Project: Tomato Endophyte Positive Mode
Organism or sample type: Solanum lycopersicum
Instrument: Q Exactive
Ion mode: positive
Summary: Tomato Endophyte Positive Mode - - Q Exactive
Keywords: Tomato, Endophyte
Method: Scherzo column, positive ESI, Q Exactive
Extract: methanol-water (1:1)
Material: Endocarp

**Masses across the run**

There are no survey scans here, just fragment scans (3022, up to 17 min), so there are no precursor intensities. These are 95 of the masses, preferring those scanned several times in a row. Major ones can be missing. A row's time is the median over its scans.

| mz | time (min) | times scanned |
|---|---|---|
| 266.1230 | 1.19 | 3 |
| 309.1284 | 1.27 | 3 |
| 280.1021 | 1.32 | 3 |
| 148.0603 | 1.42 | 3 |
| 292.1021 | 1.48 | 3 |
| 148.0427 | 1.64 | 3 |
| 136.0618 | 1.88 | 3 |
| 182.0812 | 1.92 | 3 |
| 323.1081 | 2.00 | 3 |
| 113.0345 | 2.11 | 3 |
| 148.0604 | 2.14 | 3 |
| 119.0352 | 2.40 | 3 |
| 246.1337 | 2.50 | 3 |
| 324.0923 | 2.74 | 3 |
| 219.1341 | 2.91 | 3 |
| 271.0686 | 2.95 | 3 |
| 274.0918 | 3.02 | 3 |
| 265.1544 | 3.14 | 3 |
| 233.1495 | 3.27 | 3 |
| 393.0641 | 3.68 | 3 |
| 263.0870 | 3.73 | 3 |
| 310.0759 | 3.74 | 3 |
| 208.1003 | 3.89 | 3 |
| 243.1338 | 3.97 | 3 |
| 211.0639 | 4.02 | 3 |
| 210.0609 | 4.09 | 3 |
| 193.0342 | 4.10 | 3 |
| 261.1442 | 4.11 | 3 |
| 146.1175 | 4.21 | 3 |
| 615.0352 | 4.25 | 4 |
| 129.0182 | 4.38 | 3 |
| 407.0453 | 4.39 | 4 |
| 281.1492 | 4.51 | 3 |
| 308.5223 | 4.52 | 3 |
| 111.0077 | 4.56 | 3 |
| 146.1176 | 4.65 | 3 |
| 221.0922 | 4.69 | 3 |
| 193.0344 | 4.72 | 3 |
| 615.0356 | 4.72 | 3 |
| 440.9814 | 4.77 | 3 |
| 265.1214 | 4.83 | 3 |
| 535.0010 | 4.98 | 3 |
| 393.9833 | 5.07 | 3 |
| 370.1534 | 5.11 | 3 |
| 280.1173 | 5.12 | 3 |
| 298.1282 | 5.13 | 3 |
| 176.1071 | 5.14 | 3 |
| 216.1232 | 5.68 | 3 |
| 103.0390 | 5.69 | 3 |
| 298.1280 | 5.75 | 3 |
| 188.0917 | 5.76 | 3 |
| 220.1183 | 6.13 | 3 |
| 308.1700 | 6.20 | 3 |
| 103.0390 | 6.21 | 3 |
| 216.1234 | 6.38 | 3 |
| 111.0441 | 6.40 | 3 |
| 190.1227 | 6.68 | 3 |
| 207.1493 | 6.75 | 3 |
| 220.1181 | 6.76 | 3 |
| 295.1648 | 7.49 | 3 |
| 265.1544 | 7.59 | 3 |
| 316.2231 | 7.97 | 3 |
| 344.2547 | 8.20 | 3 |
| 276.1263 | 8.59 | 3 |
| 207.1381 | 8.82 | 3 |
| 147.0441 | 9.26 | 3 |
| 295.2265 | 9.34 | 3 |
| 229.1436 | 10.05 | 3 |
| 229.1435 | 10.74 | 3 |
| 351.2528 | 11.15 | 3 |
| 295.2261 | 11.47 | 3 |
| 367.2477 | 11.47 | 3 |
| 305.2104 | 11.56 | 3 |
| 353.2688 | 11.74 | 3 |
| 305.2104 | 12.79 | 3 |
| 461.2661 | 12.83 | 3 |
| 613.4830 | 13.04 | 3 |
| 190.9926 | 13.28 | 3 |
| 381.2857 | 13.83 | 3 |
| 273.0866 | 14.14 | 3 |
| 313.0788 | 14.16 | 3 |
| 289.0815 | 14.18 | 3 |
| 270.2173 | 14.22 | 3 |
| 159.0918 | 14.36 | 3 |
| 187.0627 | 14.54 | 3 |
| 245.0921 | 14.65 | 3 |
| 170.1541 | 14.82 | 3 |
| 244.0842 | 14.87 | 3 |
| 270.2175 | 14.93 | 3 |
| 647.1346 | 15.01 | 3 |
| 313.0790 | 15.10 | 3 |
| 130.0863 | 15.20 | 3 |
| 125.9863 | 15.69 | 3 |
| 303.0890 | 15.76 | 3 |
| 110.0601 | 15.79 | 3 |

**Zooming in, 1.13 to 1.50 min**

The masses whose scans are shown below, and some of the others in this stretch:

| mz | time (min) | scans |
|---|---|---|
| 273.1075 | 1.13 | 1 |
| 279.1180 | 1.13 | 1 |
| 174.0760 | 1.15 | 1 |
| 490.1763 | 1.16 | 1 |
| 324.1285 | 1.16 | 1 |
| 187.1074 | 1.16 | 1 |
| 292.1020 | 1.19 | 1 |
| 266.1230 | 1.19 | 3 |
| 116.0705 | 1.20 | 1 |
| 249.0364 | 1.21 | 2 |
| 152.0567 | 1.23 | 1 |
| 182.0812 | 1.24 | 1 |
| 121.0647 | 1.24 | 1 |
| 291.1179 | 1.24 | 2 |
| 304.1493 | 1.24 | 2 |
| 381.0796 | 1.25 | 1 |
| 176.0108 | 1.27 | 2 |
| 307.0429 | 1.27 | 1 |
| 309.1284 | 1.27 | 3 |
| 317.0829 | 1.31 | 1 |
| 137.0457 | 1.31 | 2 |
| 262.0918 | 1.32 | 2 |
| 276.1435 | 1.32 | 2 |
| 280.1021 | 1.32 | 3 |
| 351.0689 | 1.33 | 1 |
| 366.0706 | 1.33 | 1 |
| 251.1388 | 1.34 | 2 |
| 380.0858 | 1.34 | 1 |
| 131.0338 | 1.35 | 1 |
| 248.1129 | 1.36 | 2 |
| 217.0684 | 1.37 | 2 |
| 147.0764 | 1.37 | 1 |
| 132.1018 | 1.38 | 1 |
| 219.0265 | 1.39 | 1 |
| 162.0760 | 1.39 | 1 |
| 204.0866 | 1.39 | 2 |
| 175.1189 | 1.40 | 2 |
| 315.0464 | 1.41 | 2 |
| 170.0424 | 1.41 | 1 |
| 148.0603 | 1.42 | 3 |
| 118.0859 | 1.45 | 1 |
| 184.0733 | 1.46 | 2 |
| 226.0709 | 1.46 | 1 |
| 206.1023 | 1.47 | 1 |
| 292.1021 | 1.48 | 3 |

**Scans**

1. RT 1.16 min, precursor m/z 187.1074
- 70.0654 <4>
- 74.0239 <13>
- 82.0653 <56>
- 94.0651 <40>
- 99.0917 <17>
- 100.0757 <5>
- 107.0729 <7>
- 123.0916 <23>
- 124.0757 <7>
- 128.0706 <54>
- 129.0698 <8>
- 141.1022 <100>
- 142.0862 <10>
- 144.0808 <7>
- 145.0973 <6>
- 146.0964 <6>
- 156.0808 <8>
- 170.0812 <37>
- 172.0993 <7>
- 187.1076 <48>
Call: Composition C8H15N2O3+; not identified further. Confidence 0.99.
Peak formulas, by exact mass: 70.0654 = C4H8N+ | 74.0239 = C2H4NO2+ | 82.0653 = C5H8N+ | 94.0651 = C6H8N+ | 99.0917 = C5H11N2+ | 100.0757 = C5H10NO+ | 123.0916 = C7H11N2+ | 124.0757 = C7H10NO+ | 128.0706 = C6H10NO2+ | 141.1022 = C7H13N2O+ | 142.0862 = C7H12NO2+ | 145.0973 = C6H13N2O2+ | 170.0812 = C8H12NO3+ | 187.1076 = C8H15N2O3+ precursor

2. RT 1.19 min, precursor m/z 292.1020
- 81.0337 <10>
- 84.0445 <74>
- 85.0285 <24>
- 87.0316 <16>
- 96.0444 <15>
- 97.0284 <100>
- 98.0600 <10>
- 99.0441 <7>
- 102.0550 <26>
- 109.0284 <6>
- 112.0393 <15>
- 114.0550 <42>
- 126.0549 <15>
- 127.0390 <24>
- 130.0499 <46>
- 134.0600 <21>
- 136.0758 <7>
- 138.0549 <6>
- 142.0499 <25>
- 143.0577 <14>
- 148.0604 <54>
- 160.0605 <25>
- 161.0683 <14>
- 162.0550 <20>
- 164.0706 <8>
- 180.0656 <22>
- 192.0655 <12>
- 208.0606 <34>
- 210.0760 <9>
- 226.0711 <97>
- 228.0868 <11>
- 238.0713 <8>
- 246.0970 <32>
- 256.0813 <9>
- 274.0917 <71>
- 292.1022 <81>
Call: Composition C11H18NO8+; not identified further. Confidence 1.00.
Peak formulas, by exact mass: 81.0337 = C5H5O+ | 84.0445 = C4H6NO+ | 85.0285 = C4H5O2+ | 96.0444 = C5H6NO+ | 97.0284 = C5H5O2+ | 98.0600 = C5H8NO+ | 99.0441 = C5H7O2+ | 102.0550 = C4H8NO2+ | 109.0284 = C6H5O2+ | 112.0393 = C5H6NO2+ | 114.0550 = C5H8NO2+ | 126.0549 = C6H8NO2+ | 127.0390 = C6H7O3+ | 130.0499 = C5H8NO3+ | 134.0600 = C8H8NO+ | 136.0758 = C8H10NO+ | 138.0549 = C7H8NO2+ | 142.0499 = C6H8NO3+ | 148.0604 = C5H10NO4+ | 160.0605 = C6H10NO4+ | 162.0550 = C9H8NO2+ | 164.0706 = C9H10NO2+ | 180.0656 = C9H10NO3+ | 192.0655 = C10H10NO3+ | 208.0606 = C10H10NO4+ | 210.0760 = C10H12NO4+ | 226.0711 = C10H12NO5+ | 228.0868 = C10H14NO5+ | 238.0713 = C11H12NO5+ | 246.0970 = C10H16NO6+ | 256.0813 = C11H14NO6+ | 274.0917 = C11H16NO7+ | 292.1022 = C11H18NO8+ precursor

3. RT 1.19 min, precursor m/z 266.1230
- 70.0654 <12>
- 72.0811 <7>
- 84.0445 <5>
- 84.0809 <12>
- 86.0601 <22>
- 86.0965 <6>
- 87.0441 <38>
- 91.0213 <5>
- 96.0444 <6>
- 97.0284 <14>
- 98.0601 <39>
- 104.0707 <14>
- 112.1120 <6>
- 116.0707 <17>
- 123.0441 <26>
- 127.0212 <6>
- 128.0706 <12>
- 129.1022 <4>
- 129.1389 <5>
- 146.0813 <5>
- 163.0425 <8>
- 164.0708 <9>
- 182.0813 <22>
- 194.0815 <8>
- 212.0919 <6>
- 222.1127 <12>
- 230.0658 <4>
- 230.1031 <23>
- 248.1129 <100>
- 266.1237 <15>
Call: Ion C10H20NO7+, likely [M+H]+ of C10H19NO7; structure open. Confidence 0.96.
Chance of each structure for C10H19NO7 [M+H]+: 1-[(3-carboxypropyl)amino]-1-deoxy-fructofuranose, O=C(O)CCCNCC1(O)OC(CO)C(O)C1O: 0.30 | O=C(O)CCCNCC1(O)OCC(O)C(O)C1O: 0.09 | O=C(O)CCCNC1C(O)OC(CO)C(O)C1O: 0.06 | O=C(O)CCCNCC(=O)C(O)C(O)C(O)CO: 0.04 | O=C(O)CCCNCC1OC(O)(CO)C(O)C1O: 0.03 | not listed: 0.48
Peak formulas, by exact mass: 70.0654 = C4H8N+ | 72.0811 = C4H10N+ | 84.0445 = C4H6NO+ | 84.0809 = C5H10N+ | 86.0601 = C4H8NO+ | 86.0965 = C5H12N+ | 87.0441 = C4H7O2+ | 96.0444 = C5H6NO+ | 97.0284 = C5H5O2+ | 98.0601 = C5H8NO+ | 104.0707 = C4H10NO2+ | 112.1120 = C7H14N+ | 116.0707 = C5H10NO2+ | 123.0441 = C7H7O2+ | 128.0706 = C6H10NO2+ | 146.0813 = C6H12NO3+ | 164.0708 = C9H10NO2+ | 182.0813 = C9H12NO3+ | 194.0815 = C10H12NO3+ | 212.0919 = C10H14NO4+ | 230.1031 = C10H16NO5+ | 248.1129 = C10H18NO6+ | 266.1237 = C10H20NO7+ precursor

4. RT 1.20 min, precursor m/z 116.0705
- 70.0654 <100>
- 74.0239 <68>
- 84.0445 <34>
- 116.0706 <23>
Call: Composition C5H10NO2+; not identified further. Confidence 1.00.
Peak formulas, by exact mass: 70.0654 = C4H8N+ | 74.0239 = C2H4NO2+ | 84.0445 = C4H6NO+ | 116.0706 = C5H10NO2+ precursor

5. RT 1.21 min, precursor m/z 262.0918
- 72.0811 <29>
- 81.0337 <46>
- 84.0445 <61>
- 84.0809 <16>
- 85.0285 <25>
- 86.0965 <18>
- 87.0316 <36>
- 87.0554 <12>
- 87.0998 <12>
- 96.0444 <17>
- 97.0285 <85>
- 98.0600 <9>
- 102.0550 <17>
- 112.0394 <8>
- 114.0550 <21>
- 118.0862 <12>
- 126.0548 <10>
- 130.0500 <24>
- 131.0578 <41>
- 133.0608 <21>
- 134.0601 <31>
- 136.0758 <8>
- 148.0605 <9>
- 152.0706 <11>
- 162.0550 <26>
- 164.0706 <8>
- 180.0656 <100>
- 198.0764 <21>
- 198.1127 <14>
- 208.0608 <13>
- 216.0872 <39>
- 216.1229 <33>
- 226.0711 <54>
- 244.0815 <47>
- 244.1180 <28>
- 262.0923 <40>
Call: Composition C10H16NO7+; not identified further. Confidence 0.94.
Peak formulas, by exact mass: 72.0811 = C4H10N+ | 81.0337 = C5H5O+ | 84.0445 = C4H6NO+ | 84.0809 = C5H10N+ | 85.0285 = C4H5O2+ | 86.0965 = C5H12N+ | 96.0444 = C5H6NO+ | 97.0285 = C5H5O2+ | 98.0600 = C5H8NO+ | 102.0550 = C4H8NO2+ | 112.0394 = C5H6NO2+ | 114.0550 = C5H8NO2+ | 118.0862 = C5H12NO2+ | 126.0548 = C6H8NO2+ | 130.0500 = C5H8NO3+ | 134.0601 = C8H8NO+ | 136.0758 = C8H10NO+ | 148.0605 = C5H10NO4+ | 152.0706 = C8H10NO2+ | 162.0550 = C9H8NO2+ | 164.0706 = C9H10NO2+ | 180.0656 = C9H10NO3+ | 198.0764 = C9H12NO4+ | 208.0608 = C10H10NO4+ | 216.0872 = C9H14NO5+ | 226.0711 = C10H12NO5+ | 244.0815 = C10H14NO6+ | 262.0923 = C10H16NO7+ precursor

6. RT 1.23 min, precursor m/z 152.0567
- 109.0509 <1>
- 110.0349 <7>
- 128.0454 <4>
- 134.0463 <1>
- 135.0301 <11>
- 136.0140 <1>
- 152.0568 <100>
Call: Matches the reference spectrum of guanine. Formula C5H5N5O, ion [M+H]+, structure Nc1nc(=O)c2[nH]cnc2[nH]1.
Peak formulas, by exact mass: 109.0509 = C4H5N4+ | 110.0349 = C4H4N3O+ | 134.0463 = C5H4N5+ | 135.0301 = C5H3N4O+ | 152.0568 = C5H6N5O+ precursor

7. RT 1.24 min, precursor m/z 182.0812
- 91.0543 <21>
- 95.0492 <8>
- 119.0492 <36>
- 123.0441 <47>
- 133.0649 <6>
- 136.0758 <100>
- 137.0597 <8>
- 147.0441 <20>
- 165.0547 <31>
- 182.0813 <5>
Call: Putatively Tyrosine (C9H11NO3, [M+H]+): NC(Cc1ccc(O)cc1)C(=O)O.
Peak formulas, by exact mass: 91.0543 = C7H7+ | 95.0492 = C6H7O+ | 119.0492 = C8H7O+ | 123.0441 = C7H7O2+ | 136.0758 = C8H10NO+ | 147.0441 = C9H7O2+ | 165.0547 = C9H9O3+ | 182.0813 = C9H12NO3+ precursor

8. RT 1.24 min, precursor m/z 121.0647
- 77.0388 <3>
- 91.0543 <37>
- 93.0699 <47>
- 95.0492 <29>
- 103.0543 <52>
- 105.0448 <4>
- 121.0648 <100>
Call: Composition C8H9O+; not identified further. Confidence 1.00.
Peak formulas, by exact mass: 77.0388 = C6H5+ | 91.0543 = C7H7+ | 93.0699 = C7H9+ | 95.0492 = C6H7O+ | 103.0543 = C8H7+ | 121.0648 = C8H9O+ precursor

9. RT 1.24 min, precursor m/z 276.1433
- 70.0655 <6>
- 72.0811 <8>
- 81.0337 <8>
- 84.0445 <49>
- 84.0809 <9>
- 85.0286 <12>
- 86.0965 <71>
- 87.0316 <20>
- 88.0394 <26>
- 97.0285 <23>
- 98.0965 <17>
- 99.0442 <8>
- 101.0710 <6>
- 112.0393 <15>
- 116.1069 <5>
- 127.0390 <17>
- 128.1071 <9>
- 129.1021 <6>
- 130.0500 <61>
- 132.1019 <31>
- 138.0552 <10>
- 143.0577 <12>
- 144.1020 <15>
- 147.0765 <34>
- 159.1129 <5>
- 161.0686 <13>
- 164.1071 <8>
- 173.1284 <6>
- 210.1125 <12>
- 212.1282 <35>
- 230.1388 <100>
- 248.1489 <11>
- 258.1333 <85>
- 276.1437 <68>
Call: Ion formula probably C12H22NO6+. Confidence 0.80.
Peak formulas, by exact mass: 70.0655 = C4H8N+ | 72.0811 = C4H10N+ | 81.0337 = C5H5O+ | 84.0445 = C4H6NO+ | 84.0809 = C5H10N+ | 85.0286 = C4H5O2+ | 86.0965 = C5H12N+ | 88.0394 = C3H6NO2+ | 97.0285 = C5H5O2+ | 98.0965 = C6H12N+ | 99.0442 = C5H7O2+ | 112.0393 = C5H6NO2+ | 116.1069 = C6H14NO+ | 127.0390 = C6H7O3+ | 128.1071 = C7H14NO+ | 130.0500 = C5H8NO3+ | 132.1019 = C6H14NO2+ | 138.0552 = C7H8NO2+ | 144.1020 = C7H14NO2+ | 164.1071 = C10H14NO+ | 210.1125 = C11H16NO3+ | 212.1282 = C11H18NO3+ | 230.1388 = C11H20NO4+ | 248.1489 = C11H22NO5+ | 258.1333 = C12H20NO5+ | 276.1437 = C12H22NO6+ precursor

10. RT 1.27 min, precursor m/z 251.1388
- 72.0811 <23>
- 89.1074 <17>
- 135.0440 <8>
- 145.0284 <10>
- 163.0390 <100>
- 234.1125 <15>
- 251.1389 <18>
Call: Neutral formula C13H18N2O3 ([M+H]+); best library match Caffeoyl putrescin, SMILES NCCCCNC(=O)C=Cc1ccc(O)c(O)c1.
Peak formulas, by exact mass: 72.0811 = C4H10N+ (piece *CCCCN) | 89.1074 = C4H13N2+ (piece *NCCCCN) | 135.0440 = C8H7O2+ (piece *C=Cc1ccc(O)c(O)c1) | 163.0390 = C9H7O3+ caffeoyl acylium | 234.1125 = C13H16NO3+ | 251.1389 = C13H19N2O3+ precursor

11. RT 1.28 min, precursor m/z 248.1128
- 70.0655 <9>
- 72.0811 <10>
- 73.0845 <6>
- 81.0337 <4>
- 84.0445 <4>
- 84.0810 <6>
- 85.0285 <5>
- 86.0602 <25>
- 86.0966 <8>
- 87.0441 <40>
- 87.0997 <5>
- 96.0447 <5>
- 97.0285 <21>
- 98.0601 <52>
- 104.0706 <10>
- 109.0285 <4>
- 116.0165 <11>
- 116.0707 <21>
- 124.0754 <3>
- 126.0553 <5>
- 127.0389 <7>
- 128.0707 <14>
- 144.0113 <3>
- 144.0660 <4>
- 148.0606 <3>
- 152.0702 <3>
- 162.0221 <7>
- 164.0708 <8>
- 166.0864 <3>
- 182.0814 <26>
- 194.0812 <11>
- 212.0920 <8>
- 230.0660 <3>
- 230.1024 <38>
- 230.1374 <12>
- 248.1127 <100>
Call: Composition C10H18NO6+; not identified further. Confidence 1.00. Likely class: Carboxylic acids and derivatives.
Peak formulas, by exact mass: 70.0655 = C4H8N+ | 72.0811 = C4H10N+ | 81.0337 = C5H5O+ | 84.0445 = C4H6NO+ | 84.0810 = C5H10N+ | 85.0285 = C4H5O2+ | 86.0602 = C4H8NO+ | 86.0966 = C5H12N+ | 87.0441 = C4H7O2+ | 96.0447 = C5H6NO+ | 97.0285 = C5H5O2+ | 98.0601 = C5H8NO+ | 104.0706 = C4H10NO2+ | 109.0285 = C6H5O2+ | 116.0707 = C5H10NO2+ | 124.0754 = C7H10NO+ | 126.0553 = C6H8NO2+ | 127.0389 = C6H7O3+ | 128.0707 = C6H10NO2+ | 144.0660 = C6H10NO3+ | 148.0606 = C5H10NO4+ | 152.0702 = C8H10NO2+ | 164.0708 = C9H10NO2+ | 166.0864 = C9H12NO2+ | 182.0814 = C9H12NO3+ | 194.0812 = C10H12NO3+ | 212.0920 = C10H14NO4+ | 230.1024 = C10H16NO5+ | 248.1127 = C10H18NO6+ precursor

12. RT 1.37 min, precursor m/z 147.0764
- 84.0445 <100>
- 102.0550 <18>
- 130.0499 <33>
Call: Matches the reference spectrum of Glutamine. Formula C5H10N2O3, ion [M+H]+, structure N=C(O)CCC(N)C(=O)O.
Peak formulas, by exact mass: 84.0445 = C4H6NO+ | 102.0550 = C4H8NO2+ | 130.0499 = C5H8NO3+

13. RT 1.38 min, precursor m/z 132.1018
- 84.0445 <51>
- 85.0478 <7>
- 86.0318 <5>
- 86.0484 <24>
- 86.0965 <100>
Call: Ion C6H14NO2+, likely [M+H]+ of C6H13NO2; structure open. Confidence 0.98. Likely class: Carboxylic acids and derivatives.
Chance of each structure for C6H13NO2 [M+H]+: Leucine, CC(C)CC(N)C(=O)O: 0.16 | Isoleucine, CCC(C)C(N)C(=O)O: 0.05 | not listed: 0.79
Peak formulas, by exact mass: 84.0445 = C4H6NO+ | 86.0965 = C5H12N+

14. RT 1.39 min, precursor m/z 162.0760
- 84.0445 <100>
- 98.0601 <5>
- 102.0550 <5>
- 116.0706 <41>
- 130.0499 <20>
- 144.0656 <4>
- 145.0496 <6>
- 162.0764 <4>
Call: Level 2: Glutamic acid gamma methyl ester | C6H11NO4 | [M+H]+ | COC(=O)CCC(N)C(=O)O.
Peak formulas, by exact mass: 84.0445 = C4H6NO+ | 98.0601 = C5H8NO+ | 102.0550 = C4H8NO2+ (piece *CCC(N)C(=O)O) | 116.0706 = C5H10NO2+ | 130.0499 = C5H8NO3+ | 144.0656 = C6H10NO3+ | 145.0496 = C6H9O4+ | 162.0764 = C6H12NO4+ precursor

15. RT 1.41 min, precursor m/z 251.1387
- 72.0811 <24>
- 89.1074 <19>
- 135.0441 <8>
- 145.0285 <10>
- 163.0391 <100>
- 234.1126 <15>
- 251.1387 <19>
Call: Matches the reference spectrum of Caffeoyl putrescin. Formula C13H18N2O3, ion [M+H]+, structure C(N)CCCNC(=O)C=Cc1ccc(O)c(O)c1. Isomers are not excluded.
Peak formulas, by exact mass: 72.0811 = C4H10N+ (piece *CCCCN) | 89.1074 = C4H13N2+ (piece *NCCCCN) | 135.0441 = C8H7O2+ (piece *C=Cc1ccc(O)c(O)c1) | 163.0391 = C9H7O3+ caffeoyl acylium | 234.1126 = C13H16NO3+ | 251.1387 = C13H19N2O3+ precursor

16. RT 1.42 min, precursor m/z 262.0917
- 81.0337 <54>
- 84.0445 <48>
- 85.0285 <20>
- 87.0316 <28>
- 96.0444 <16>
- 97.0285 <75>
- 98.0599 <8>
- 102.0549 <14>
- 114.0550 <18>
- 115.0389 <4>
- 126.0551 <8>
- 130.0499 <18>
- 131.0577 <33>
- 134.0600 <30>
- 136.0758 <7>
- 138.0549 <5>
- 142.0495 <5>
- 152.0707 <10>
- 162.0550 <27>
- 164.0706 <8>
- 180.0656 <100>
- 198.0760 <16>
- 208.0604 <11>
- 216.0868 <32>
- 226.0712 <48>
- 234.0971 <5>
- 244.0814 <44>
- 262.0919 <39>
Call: Composition C10H16NO7+; not identified further. Confidence 0.94.
Peak formulas, by exact mass: 81.0337 = C5H5O+ | 84.0445 = C4H6NO+ | 85.0285 = C4H5O2+ | 96.0444 = C5H6NO+ | 97.0285 = C5H5O2+ | 98.0599 = C5H8NO+ | 102.0549 = C4H8NO2+ | 114.0550 = C5H8NO2+ | 115.0389 = C5H7O3+ | 126.0551 = C6H8NO2+ | 130.0499 = C5H8NO3+ | 134.0600 = C8H8NO+ | 136.0758 = C8H10NO+ | 138.0549 = C7H8NO2+ | 142.0495 = C6H8NO3+ | 152.0707 = C8H10NO2+ | 162.0550 = C9H8NO2+ | 164.0706 = C9H10NO2+ | 180.0656 = C9H10NO3+ | 198.0760 = C9H12NO4+ | 208.0604 = C10H10NO4+ | 216.0868 = C9H14NO5+ | 226.0712 = C10H12NO5+ | 234.0971 = C9H16NO6+ | 244.0814 = C10H14NO6+ | 262.0919 = C10H16NO7+ precursor

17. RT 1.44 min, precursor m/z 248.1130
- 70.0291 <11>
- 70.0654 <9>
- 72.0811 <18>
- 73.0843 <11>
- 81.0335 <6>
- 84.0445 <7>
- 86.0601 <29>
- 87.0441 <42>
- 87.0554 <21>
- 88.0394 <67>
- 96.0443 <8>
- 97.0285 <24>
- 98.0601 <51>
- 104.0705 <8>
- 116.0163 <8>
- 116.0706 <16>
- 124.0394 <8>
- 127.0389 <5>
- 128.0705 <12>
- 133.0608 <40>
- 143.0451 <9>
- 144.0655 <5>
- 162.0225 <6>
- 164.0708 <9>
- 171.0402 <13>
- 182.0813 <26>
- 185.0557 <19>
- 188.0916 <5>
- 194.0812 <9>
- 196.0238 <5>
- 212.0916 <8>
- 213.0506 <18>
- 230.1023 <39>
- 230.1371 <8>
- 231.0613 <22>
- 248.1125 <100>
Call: Composition C10H18NO6+; not identified further. Confidence 0.94.
Peak formulas, by exact mass: 70.0291 = C3H4NO+ | 70.0654 = C4H8N+ | 72.0811 = C4H10N+ | 81.0335 = C5H5O+ | 84.0445 = C4H6NO+ | 86.0601 = C4H8NO+ | 87.0441 = C4H7O2+ | 88.0394 = C3H6NO2+ | 96.0443 = C5H6NO+ | 97.0285 = C5H5O2+ | 98.0601 = C5H8NO+ | 104.0705 = C4H10NO2+ | 116.0706 = C5H10NO2+ | 124.0394 = C6H6NO2+ | 127.0389 = C6H7O3+ | 128.0705 = C6H10NO2+ | 144.0655 = C6H10NO3+ | 164.0708 = C9H10NO2+ | 182.0813 = C9H12NO3+ | 188.0916 = C8H14NO4+ | 194.0812 = C10H12NO3+ | 212.0916 = C10H14NO4+ | 230.1023 = C10H16NO5+ | 248.1125 = C10H18NO6+ precursor

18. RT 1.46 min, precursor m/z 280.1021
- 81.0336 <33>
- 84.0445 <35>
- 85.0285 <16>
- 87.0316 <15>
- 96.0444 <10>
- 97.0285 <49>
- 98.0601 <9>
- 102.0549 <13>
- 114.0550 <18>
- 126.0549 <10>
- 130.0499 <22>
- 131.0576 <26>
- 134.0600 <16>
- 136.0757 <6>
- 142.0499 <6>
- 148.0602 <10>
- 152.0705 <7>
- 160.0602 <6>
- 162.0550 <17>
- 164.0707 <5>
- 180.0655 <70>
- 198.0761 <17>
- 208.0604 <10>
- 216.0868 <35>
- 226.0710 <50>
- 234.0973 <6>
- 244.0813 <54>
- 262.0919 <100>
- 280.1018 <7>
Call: Ion C10H18NO8+, likely [M+H]+ of C10H17NO8; structure open. Confidence 0.98.
Chance of each structure for C10H17NO8 [M+H]+: O=C(O)CCC(NCC1(O)OCC(O)C1O)C(=O)O (in silico): 0.07 | O=C(O)CCC(NCC(=O)C(O)C(O)CO)C(=O)O (in silico): 0.04 | NC(CCC(=O)O)C(=O)OCC1OC(O)C(O)C1O: 0.04 | not listed: 0.85
Peak formulas, by exact mass: 81.0336 = C5H5O+ | 84.0445 = C4H6NO+ | 85.0285 = C4H5O2+ | 96.0444 = C5H6NO+ | 97.0285 = C5H5O2+ | 98.0601 = C5H8NO+ | 102.0549 = C4H8NO2+ | 114.0550 = C5H8NO2+ | 126.0549 = C6H8NO2+ | 130.0499 = C5H8NO3+ | 134.0600 = C8H8NO+ | 136.0757 = C8H10NO+ | 142.0499 = C6H8NO3+ | 148.0602 = C5H10NO4+ | 152.0705 = C8H10NO2+ | 160.0602 = C6H10NO4+ | 162.0550 = C9H8NO2+ | 164.0707 = C9H10NO2+ | 180.0655 = C9H10NO3+ | 198.0761 = C9H12NO4+ | 208.0604 = C10H10NO4+ | 216.0868 = C9H14NO5+ | 226.0710 = C10H12NO5+ | 234.0973 = C9H16NO6+ | 244.0813 = C10H14NO6+ | 262.0919 = C10H16NO7+ | 280.1018 = C10H18NO8+ precursor

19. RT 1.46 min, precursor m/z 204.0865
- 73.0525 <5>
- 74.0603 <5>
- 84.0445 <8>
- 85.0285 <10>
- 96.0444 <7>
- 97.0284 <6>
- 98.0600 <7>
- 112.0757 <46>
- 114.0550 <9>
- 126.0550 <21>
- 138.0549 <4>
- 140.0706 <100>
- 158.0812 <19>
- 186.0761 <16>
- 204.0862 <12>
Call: Composition C8H14NO5+; not identified further. Confidence 1.00. Likely class: Carboxylic acids and derivatives.
Peak formulas, by exact mass: 74.0603 = C3H8NO+ | 84.0445 = C4H6NO+ | 85.0285 = C4H5O2+ | 96.0444 = C5H6NO+ | 97.0284 = C5H5O2+ | 98.0600 = C5H8NO+ | 112.0757 = C6H10NO+ | 114.0550 = C5H8NO2+ | 126.0550 = C6H8NO2+ | 138.0549 = C7H8NO2+ | 140.0706 = C7H10NO2+ | 158.0812 = C7H12NO3+ | 186.0761 = C8H12NO4+ | 204.0862 = C8H14NO5+ precursor

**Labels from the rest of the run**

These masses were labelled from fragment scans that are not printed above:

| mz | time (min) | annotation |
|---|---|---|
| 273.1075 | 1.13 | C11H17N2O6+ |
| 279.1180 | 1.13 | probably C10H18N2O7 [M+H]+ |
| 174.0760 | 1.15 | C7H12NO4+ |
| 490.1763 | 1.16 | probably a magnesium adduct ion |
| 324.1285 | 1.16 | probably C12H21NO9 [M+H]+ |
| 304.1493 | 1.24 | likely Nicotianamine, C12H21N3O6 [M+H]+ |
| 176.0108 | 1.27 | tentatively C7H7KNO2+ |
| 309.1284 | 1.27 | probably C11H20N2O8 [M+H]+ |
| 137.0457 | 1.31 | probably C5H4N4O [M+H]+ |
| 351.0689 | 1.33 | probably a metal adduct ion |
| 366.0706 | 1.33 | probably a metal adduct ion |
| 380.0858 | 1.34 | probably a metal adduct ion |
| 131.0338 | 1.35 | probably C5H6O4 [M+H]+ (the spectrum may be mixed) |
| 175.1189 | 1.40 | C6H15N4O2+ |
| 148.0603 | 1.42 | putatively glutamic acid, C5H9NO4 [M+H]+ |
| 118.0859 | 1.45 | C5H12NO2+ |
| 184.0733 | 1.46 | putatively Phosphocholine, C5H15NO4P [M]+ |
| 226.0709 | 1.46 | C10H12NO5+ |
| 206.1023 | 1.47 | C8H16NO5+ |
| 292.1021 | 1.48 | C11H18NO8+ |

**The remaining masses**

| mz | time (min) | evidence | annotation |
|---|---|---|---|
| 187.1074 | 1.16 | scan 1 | C8H15N2O3+ |
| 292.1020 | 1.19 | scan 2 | C11H18NO8+ |
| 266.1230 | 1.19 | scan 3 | probably C10H19NO7 [M+H]+ |
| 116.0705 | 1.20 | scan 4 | C5H10NO2+ |
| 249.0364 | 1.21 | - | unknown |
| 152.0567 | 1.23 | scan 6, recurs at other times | putatively guanine, C5H5N5O [M+H]+ (perhaps background, or a peak's tail) |
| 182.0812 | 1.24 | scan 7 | putatively Tyrosine, C9H11NO3 [M+H]+ |
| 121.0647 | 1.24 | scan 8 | C8H9O+ |
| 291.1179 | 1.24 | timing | probably [M+H-H2O]+ of the molecule that gives 309.1284 (C11H20N2O8) |
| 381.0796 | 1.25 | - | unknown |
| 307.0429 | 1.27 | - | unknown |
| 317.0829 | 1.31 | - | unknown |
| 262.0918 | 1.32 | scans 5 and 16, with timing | probably [M+H-H2O]+ of the molecule that gives 280.1021 (C10H17NO8) |
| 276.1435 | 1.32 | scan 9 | tentatively C12H22NO6+ |
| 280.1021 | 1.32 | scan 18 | probably C10H17NO8 [M+H]+ |
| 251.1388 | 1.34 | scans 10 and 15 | putatively Caffeoyl putrescin, C13H18N2O3 [M+H]+ |
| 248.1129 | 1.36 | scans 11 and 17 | C10H18NO6+ |
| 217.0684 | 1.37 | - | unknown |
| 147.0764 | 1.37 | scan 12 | putatively Glutamine, C5H10N2O3 [M+H]+ |
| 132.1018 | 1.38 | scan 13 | probably C6H13NO2 [M+H]+ |
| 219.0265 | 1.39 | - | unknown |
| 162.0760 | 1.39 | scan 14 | putatively Glutamic acid gamma methyl ester, C6H11NO4 [M+H]+ |
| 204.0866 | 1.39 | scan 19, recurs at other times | C8H14NO5+ (perhaps background, or a peak's tail) |
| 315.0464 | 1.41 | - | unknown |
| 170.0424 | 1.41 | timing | probably [M+Na]+ of the molecule that gives 148.0603 (putatively glutamic acid) |

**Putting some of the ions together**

- At 1.27 min, 2 masses probably come from one molecule, C11H20N2O8: 309.1284 [M+H]+ and 291.1179 [M+H-H2O]+.
- At 1.32 min, 2 masses probably come from one molecule, C10H17NO8: 280.1021 [M+H]+ and 262.0918 [M+H-H2O]+.
- At 1.42 min, 2 masses probably come from one molecule, putatively glutamic acid (C5H9NO4): 148.0603 [M+H]+ and 170.0424 [M+Na]+.